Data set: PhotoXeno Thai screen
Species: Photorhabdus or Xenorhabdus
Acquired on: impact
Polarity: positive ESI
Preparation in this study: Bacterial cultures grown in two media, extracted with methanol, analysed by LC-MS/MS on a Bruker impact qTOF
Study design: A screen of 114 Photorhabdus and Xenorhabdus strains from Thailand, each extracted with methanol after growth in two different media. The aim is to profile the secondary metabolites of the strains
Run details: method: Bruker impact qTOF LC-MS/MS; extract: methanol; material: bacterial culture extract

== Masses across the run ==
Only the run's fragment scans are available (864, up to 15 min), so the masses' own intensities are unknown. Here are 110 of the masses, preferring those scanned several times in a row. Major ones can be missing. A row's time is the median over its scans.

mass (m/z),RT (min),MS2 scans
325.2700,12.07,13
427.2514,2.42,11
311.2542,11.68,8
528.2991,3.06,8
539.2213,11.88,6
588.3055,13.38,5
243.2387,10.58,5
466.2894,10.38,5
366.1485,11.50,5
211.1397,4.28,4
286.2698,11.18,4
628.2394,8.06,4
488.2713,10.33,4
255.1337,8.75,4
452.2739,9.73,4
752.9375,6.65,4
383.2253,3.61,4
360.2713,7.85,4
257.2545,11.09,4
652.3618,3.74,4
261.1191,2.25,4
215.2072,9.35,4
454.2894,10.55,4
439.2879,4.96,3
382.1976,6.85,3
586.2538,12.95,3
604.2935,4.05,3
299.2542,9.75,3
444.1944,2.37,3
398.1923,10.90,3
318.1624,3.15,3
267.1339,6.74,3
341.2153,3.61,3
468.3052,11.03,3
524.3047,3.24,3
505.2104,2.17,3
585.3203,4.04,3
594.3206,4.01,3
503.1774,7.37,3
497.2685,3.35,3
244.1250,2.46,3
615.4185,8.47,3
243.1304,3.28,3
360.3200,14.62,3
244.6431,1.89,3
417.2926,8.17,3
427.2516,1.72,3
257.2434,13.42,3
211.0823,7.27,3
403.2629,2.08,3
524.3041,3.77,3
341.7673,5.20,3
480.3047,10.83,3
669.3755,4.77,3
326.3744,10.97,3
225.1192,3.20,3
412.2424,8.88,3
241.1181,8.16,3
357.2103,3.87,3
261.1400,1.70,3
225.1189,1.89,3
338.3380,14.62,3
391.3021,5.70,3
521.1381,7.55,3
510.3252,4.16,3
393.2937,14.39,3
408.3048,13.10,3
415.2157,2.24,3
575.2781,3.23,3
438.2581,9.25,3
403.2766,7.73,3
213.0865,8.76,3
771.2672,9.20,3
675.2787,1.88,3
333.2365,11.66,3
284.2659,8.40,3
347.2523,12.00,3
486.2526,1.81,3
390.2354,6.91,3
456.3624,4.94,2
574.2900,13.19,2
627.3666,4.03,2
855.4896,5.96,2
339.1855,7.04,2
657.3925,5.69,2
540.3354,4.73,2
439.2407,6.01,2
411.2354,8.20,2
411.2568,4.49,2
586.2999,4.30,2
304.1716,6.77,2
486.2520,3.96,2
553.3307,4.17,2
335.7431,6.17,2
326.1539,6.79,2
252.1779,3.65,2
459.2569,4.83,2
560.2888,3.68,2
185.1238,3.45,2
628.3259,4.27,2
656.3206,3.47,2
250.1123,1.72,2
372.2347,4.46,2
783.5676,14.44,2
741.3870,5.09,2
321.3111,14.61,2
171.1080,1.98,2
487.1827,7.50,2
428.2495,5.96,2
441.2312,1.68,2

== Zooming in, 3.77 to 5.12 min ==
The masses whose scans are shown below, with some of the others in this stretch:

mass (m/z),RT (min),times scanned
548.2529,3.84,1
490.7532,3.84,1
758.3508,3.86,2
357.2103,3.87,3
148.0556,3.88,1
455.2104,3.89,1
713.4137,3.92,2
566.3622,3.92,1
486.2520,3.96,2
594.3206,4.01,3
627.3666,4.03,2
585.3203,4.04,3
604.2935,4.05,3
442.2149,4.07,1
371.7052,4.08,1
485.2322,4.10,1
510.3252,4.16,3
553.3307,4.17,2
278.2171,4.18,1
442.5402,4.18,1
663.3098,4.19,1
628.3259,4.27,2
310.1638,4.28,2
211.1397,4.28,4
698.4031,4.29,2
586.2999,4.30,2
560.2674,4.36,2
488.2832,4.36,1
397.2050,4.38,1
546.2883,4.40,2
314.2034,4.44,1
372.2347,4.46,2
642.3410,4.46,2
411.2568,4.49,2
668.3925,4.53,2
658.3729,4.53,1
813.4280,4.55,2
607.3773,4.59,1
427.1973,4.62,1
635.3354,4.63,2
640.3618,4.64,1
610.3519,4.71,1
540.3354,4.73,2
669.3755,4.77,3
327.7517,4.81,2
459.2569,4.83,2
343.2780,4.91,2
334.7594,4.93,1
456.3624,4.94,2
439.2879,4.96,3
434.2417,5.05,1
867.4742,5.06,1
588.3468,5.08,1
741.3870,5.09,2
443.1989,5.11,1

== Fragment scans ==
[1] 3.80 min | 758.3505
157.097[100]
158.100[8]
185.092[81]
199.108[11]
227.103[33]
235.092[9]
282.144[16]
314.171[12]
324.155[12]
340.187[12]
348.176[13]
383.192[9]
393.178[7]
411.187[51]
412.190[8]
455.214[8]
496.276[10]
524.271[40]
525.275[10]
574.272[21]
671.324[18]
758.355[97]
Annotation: Ion formula probably C32H52N7O14+. (p = 0.68)

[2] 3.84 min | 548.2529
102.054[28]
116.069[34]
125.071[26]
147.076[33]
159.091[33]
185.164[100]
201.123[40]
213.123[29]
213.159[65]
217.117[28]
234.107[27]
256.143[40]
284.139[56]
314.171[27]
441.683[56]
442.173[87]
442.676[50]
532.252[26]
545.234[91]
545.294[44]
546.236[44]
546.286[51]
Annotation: Fragments with one fitting formula: 116.069 C5H10NO2+, 102.054 C4H8NO2+.

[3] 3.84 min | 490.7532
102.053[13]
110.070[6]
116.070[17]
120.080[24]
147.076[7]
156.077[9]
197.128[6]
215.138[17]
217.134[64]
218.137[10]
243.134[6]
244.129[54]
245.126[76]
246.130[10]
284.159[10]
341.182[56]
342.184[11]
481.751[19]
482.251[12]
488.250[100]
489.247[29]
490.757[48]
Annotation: Fragments with one fitting formula: 116.070 C5H10NO2+, 102.053 C4H8NO2+.

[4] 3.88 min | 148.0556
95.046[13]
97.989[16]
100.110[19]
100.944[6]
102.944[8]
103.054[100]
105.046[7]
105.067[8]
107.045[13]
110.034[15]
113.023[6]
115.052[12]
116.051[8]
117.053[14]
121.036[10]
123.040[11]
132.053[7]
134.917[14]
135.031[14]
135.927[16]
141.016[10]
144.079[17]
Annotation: Unassigned.

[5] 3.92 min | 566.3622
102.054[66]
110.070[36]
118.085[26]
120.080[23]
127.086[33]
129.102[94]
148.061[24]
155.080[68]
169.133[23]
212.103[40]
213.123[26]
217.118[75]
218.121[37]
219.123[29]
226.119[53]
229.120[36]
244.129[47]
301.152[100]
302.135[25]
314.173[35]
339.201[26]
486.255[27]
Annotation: Fragments with one fitting formula: 118.085 C5H12NO2+, 102.054 C4H8NO2+.

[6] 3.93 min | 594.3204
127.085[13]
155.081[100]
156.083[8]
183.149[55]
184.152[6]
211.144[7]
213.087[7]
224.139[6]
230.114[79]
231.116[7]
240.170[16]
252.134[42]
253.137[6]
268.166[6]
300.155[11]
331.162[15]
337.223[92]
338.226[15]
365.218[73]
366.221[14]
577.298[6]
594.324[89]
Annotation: Fragment formulas: 240.170 C12H22N3O2+, 183.149 C10H19N2O+, 155.081 C7H11N2O2+. [M+H]+ of C27H43N7O8; a weak lead is CCC(C)C(NC(=O)C1CCCN1C(=O)CNC(=O)C1CCCN1)C(=O)N1CCCC1C(=O)NC(CC(N)=O)C(=O)O or something close to it. (p = 0.68)

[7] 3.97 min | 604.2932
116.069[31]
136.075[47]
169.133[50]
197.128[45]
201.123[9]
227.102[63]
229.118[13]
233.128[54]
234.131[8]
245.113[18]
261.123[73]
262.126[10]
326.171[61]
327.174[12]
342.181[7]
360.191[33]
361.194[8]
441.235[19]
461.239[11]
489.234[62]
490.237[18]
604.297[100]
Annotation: Assigned ions: 489.234 C24H33N4O7+, 233.128 C13H17N2O2+, 227.102 C10H15N2O4+, 169.133 C9H17N2O+. Likely beta-casochemotide-1, CC(C)C(NC(=O)C1CCCN1C(=O)C(N)Cc1ccc(O)cc1)C(=O)NC(CCC(=O)O)C(=O)N1CCCC1C(=O)O or a close isomer (C29H41N5O9, [M+H]+). (p = 0.74)

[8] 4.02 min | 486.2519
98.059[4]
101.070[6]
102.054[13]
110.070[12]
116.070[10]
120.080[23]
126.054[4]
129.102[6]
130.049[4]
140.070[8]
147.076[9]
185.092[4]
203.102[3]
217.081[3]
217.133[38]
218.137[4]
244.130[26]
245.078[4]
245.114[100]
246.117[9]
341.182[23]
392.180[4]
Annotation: Fragments with one fitting formula: 116.070 C5H10NO2+, 102.054 C4H8NO2+, 101.070 C4H9N2O+.

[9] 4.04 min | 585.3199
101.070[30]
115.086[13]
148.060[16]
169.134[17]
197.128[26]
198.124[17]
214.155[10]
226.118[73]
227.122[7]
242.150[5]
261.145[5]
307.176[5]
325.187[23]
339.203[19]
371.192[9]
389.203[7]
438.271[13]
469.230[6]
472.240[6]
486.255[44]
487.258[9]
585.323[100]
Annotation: Assigned product ions: 486.255 C21H36N5O8+, 226.118 C10H16N3O3+, 197.128 C10H17N2O2+, 169.134 C9H17N2O+, 115.086 C5H11N2O+, 101.070 C4H9N2O+. [M+H]+ of C26H44N6O9; a weak lead is CC(C)CC(NC(=O)C(CCC(N)=O)NC(=O)C1CCCN1C(=O)C(N)C(C)C)C(=O)NC(CCC(=O)O)C(=O)O or something close to it. (p = 0.52).
Ranked candidates for C26H44N6O9 [M+H]+:
CC(C)CC(NC(=O)C(CCC(N)=O)NC(=O)C1CCCN1C(=O)C(N)C(C)C)C(=O)NC(CCC(=O)O)C(=O)O (0.22)
CCC(C)C(NC(=O)C(CCC(N)=O)NC(=O)C1CCCN1C(=O)C(N)C(C)C)C(=O)NC(CCC(=O)O)C(=O)O (in silico) (0.04)
other (0.74)

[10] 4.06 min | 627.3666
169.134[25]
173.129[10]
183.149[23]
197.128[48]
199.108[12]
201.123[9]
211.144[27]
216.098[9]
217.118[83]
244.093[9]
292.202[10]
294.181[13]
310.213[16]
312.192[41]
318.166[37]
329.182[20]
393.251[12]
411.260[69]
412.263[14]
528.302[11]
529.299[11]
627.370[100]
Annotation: Fragment formulas: 211.144 C11H19N2O2+, 197.128 C10H17N2O2+, 169.134 C9H17N2O+. [M+H]+ of C29H50N6O9; a weak lead is CCC(C)C(NC(=O)C1CCCN1C(=O)C(N)C(C)C)C(=O)NC(C(=O)N1CCCC1C(=O)NC(C(=O)O)C(C)O)C(C)O or something close to it. (p = 0.52).
Ranked candidates for C29H50N6O9 [M+H]+:
CCC(C)C(NC(=O)C1CCCN1C(=O)C(N)C(C)C)C(=O)NC(C(=O)N1CCCC1C(=O)NC(C(=O)O)C(C)O)C(C)O (0.26)
CC(C)CC(NC(=O)C1CCCN1C(=O)C(N)C(C)C)C(=O)NC(C(=O)N1CCCC1C(=O)NC(C(=O)O)C(C)O)C(C)O (in silico) (0.06)
other (0.68)

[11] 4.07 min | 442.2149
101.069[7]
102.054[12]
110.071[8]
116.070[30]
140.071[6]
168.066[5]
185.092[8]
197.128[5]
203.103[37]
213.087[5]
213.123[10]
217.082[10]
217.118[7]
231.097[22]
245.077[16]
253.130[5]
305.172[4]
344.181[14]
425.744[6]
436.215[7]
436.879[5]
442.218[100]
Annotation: Fragments with one fitting formula: 116.070 C5H10NO2+, 102.054 C4H8NO2+, 101.069 C4H9N2O+.

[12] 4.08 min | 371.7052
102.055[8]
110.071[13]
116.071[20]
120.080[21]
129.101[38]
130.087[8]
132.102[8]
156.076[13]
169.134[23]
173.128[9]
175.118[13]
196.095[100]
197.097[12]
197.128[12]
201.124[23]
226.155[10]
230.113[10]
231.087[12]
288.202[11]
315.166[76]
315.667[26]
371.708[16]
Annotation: Fragments with one fitting formula: 116.071 C5H10NO2+, 102.055 C4H8NO2+.

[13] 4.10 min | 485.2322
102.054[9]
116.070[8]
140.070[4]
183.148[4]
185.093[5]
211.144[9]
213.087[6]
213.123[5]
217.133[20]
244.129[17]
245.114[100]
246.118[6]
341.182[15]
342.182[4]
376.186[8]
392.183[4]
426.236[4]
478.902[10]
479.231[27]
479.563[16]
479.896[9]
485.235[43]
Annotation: Fragments with one fitting formula: 116.070 C5H10NO2+, 102.054 C4H8NO2+.

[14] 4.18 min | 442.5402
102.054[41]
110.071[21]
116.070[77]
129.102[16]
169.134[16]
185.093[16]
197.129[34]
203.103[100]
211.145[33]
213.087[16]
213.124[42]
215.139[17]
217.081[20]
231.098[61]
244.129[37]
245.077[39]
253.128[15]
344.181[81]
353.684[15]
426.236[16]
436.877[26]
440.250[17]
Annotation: Fragments with one fitting formula: 116.070 C5H10NO2+, 102.054 C4H8NO2+.

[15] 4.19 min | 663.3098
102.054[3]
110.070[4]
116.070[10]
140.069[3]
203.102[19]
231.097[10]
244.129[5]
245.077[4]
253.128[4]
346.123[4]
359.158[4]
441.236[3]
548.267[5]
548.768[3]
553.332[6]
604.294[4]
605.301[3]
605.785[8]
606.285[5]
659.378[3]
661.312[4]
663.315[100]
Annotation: Fragments with one fitting formula: 116.070 C5H10NO2+, 102.054 C4H8NO2+.

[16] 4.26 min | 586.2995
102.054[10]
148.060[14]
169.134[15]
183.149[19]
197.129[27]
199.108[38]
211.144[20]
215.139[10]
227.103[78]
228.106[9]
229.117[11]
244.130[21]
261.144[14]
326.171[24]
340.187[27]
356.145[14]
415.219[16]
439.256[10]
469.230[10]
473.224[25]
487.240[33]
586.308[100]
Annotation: Fragments with one fitting formula: 102.054 C4H8NO2+.

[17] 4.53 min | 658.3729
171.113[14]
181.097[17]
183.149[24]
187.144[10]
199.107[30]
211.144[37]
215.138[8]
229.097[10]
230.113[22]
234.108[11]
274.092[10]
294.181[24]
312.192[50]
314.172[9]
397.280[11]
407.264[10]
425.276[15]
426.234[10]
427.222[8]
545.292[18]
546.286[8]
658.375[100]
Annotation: Ion C29H52N7O10+, likely [M+H]+ of C29H51N7O10; structure open. (p = 0.90)

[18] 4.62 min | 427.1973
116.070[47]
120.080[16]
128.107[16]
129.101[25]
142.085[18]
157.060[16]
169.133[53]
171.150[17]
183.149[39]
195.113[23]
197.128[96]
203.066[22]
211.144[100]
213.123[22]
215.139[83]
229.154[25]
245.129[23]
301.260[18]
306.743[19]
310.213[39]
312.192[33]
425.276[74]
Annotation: Fragments with one fitting formula: 116.070 C5H10NO2+.

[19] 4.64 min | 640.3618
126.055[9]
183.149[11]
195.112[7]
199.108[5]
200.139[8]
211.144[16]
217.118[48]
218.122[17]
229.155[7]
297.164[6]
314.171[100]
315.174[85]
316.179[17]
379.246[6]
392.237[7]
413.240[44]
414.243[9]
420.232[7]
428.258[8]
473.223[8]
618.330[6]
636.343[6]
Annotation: Assigned product ions: 211.144 C11H19N2O2+, 183.149 C10H19N2O+. Ion C29H50N7O9+, likely [M+H]+ of C29H49N7O9; structure open. (p = 0.92) Class: Polypeptides.

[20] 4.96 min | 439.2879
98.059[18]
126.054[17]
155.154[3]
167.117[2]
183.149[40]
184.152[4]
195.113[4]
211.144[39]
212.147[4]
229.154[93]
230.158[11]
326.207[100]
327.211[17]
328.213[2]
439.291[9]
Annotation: Fragment formulas: 229.154 C11H21N2O3+, 211.144 C11H19N2O2+, 183.149 C10H19N2O+. Ion C22H39N4O5+, likely [M+H]+ of C22H38N4O5; structure open. (p = 0.99).
Ranked candidates for C22H38N4O5 [M+H]+:
CC(C)CC(N)C(=O)N1CCCC1C(=O)N1CCCC1C(=O)NC(CC(C)C)C(=O)O (0.09)
CCC(C)C(N)C(=O)N1CCCC1C(=O)N1CCCC1C(=O)NC(CC(C)C)C(=O)O (in silico) (0.07)
CCC(C)C(NC(=O)C1CCCN1C(=O)C1CCCN1C(=O)C(N)CC(C)C)C(=O)O (in silico) (0.04)
CCC(C)C(N)C(=O)N1CCCC1C(=O)N1CCCC1C(=O)NC(C(=O)O)C(C)CC (in silico) (0.04)
other (0.76)

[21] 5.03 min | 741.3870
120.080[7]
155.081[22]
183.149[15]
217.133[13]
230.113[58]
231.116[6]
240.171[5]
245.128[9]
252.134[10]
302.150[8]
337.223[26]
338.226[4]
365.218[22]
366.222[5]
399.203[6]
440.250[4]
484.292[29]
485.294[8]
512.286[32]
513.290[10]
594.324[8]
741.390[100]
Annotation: Ion C36H53N8O9+, likely [M+H]+ of C36H52N8O9; structure open. (p = 0.99).
Ranked candidates for C36H52N8O9 [M+H]+:
CCC(C)C(NC(=O)C1CCCN1C(=O)CNC(=O)C1CCCN1C(=O)C(N)Cc1ccccc1)C(=O)N1CCCC1C(=O)NC(CC(N)=O)C(=O)O (0.48)
other (0.52)

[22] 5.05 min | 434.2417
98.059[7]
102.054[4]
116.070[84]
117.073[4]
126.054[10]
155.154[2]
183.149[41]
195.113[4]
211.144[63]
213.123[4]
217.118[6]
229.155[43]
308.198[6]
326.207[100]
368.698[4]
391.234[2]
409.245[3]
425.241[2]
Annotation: Fragments with one fitting formula: 116.070 C5H10NO2+. Candidate ion formulas, none certain: C26H32N3O3+ 0.30.

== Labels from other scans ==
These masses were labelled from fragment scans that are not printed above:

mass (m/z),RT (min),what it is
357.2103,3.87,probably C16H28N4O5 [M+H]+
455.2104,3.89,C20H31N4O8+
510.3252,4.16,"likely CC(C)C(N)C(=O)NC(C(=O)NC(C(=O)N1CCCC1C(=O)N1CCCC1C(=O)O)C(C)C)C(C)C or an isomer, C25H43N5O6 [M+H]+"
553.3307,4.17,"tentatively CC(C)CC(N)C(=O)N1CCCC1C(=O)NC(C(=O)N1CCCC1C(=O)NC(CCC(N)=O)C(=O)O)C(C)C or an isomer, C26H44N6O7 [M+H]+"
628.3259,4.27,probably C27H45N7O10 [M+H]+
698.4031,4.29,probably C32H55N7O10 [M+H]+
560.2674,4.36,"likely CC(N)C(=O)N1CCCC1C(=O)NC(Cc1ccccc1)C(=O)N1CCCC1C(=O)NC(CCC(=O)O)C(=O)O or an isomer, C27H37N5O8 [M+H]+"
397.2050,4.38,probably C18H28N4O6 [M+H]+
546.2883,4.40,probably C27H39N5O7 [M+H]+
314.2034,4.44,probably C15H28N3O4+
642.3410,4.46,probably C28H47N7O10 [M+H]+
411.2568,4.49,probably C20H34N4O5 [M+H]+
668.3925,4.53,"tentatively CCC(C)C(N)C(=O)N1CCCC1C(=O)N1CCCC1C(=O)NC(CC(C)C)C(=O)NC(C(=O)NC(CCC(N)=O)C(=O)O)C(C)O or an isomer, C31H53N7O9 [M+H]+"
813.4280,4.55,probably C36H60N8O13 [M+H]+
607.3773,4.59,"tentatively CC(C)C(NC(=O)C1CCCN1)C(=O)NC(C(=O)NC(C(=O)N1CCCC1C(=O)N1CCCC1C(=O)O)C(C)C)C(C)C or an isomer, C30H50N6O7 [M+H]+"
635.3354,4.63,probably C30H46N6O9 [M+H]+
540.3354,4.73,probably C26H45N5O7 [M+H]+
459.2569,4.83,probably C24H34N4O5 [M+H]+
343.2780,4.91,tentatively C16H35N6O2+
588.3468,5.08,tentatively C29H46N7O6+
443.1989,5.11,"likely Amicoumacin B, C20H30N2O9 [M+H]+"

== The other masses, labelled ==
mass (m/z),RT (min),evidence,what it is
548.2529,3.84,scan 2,no label
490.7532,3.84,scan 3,no label
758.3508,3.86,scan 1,tentatively C32H52N7O14+
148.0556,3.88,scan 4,no label
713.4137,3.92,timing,probably [2M+H]+ of the molecule that gives 357.2103 (C16H28N4O5)
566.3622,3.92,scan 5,no label
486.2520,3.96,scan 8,no label
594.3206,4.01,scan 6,"tentatively CCC(C)C(NC(=O)C1CCCN1C(=O)CNC(=O)C1CCCN1)C(=O)N1CCCC1C(=O)NC(CC(N)=O)C(=O)O or an isomer, C27H43N7O8 [M+H]+"
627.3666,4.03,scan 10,"tentatively CCC(C)C(NC(=O)C1CCCN1C(=O)C(N)C(C)C)C(=O)NC(C(=O)N1CCCC1C(=O)NC(C(=O)O)C(C)O)C(C)O or an isomer, C29H50N6O9 [M+H]+"
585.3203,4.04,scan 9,"tentatively CC(C)CC(NC(=O)C(CCC(N)=O)NC(=O)C1CCCN1C(=O)C(N)C(C)C)C(=O)NC(CCC(=O)O)C(=O)O or an isomer, C26H44N6O9 [M+H]+"
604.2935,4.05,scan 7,"likely beta-casochemotide-1 or an isomer, C29H41N5O9 [M+H]+"
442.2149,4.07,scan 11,no label
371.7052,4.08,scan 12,no label
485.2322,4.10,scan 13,no label
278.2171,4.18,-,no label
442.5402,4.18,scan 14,no label
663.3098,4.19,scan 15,no label
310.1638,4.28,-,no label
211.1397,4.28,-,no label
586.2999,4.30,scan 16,no label
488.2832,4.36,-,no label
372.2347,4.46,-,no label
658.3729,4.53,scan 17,probably C29H51N7O10 [M+H]+
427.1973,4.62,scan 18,no label
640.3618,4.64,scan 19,probably C29H49N7O9 [M+H]+
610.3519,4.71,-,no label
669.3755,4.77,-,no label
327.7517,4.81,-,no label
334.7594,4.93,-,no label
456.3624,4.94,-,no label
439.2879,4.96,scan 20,probably C22H38N4O5 [M+H]+
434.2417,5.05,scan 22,no label
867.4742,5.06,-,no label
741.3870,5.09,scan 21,probably C36H52N8O9 [M+H]+

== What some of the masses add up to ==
- At 3.87 min, 2 masses probably come from one molecule, C16H28N4O5: 357.2103 [M+H]+ and 713.4137 [2M+H]+.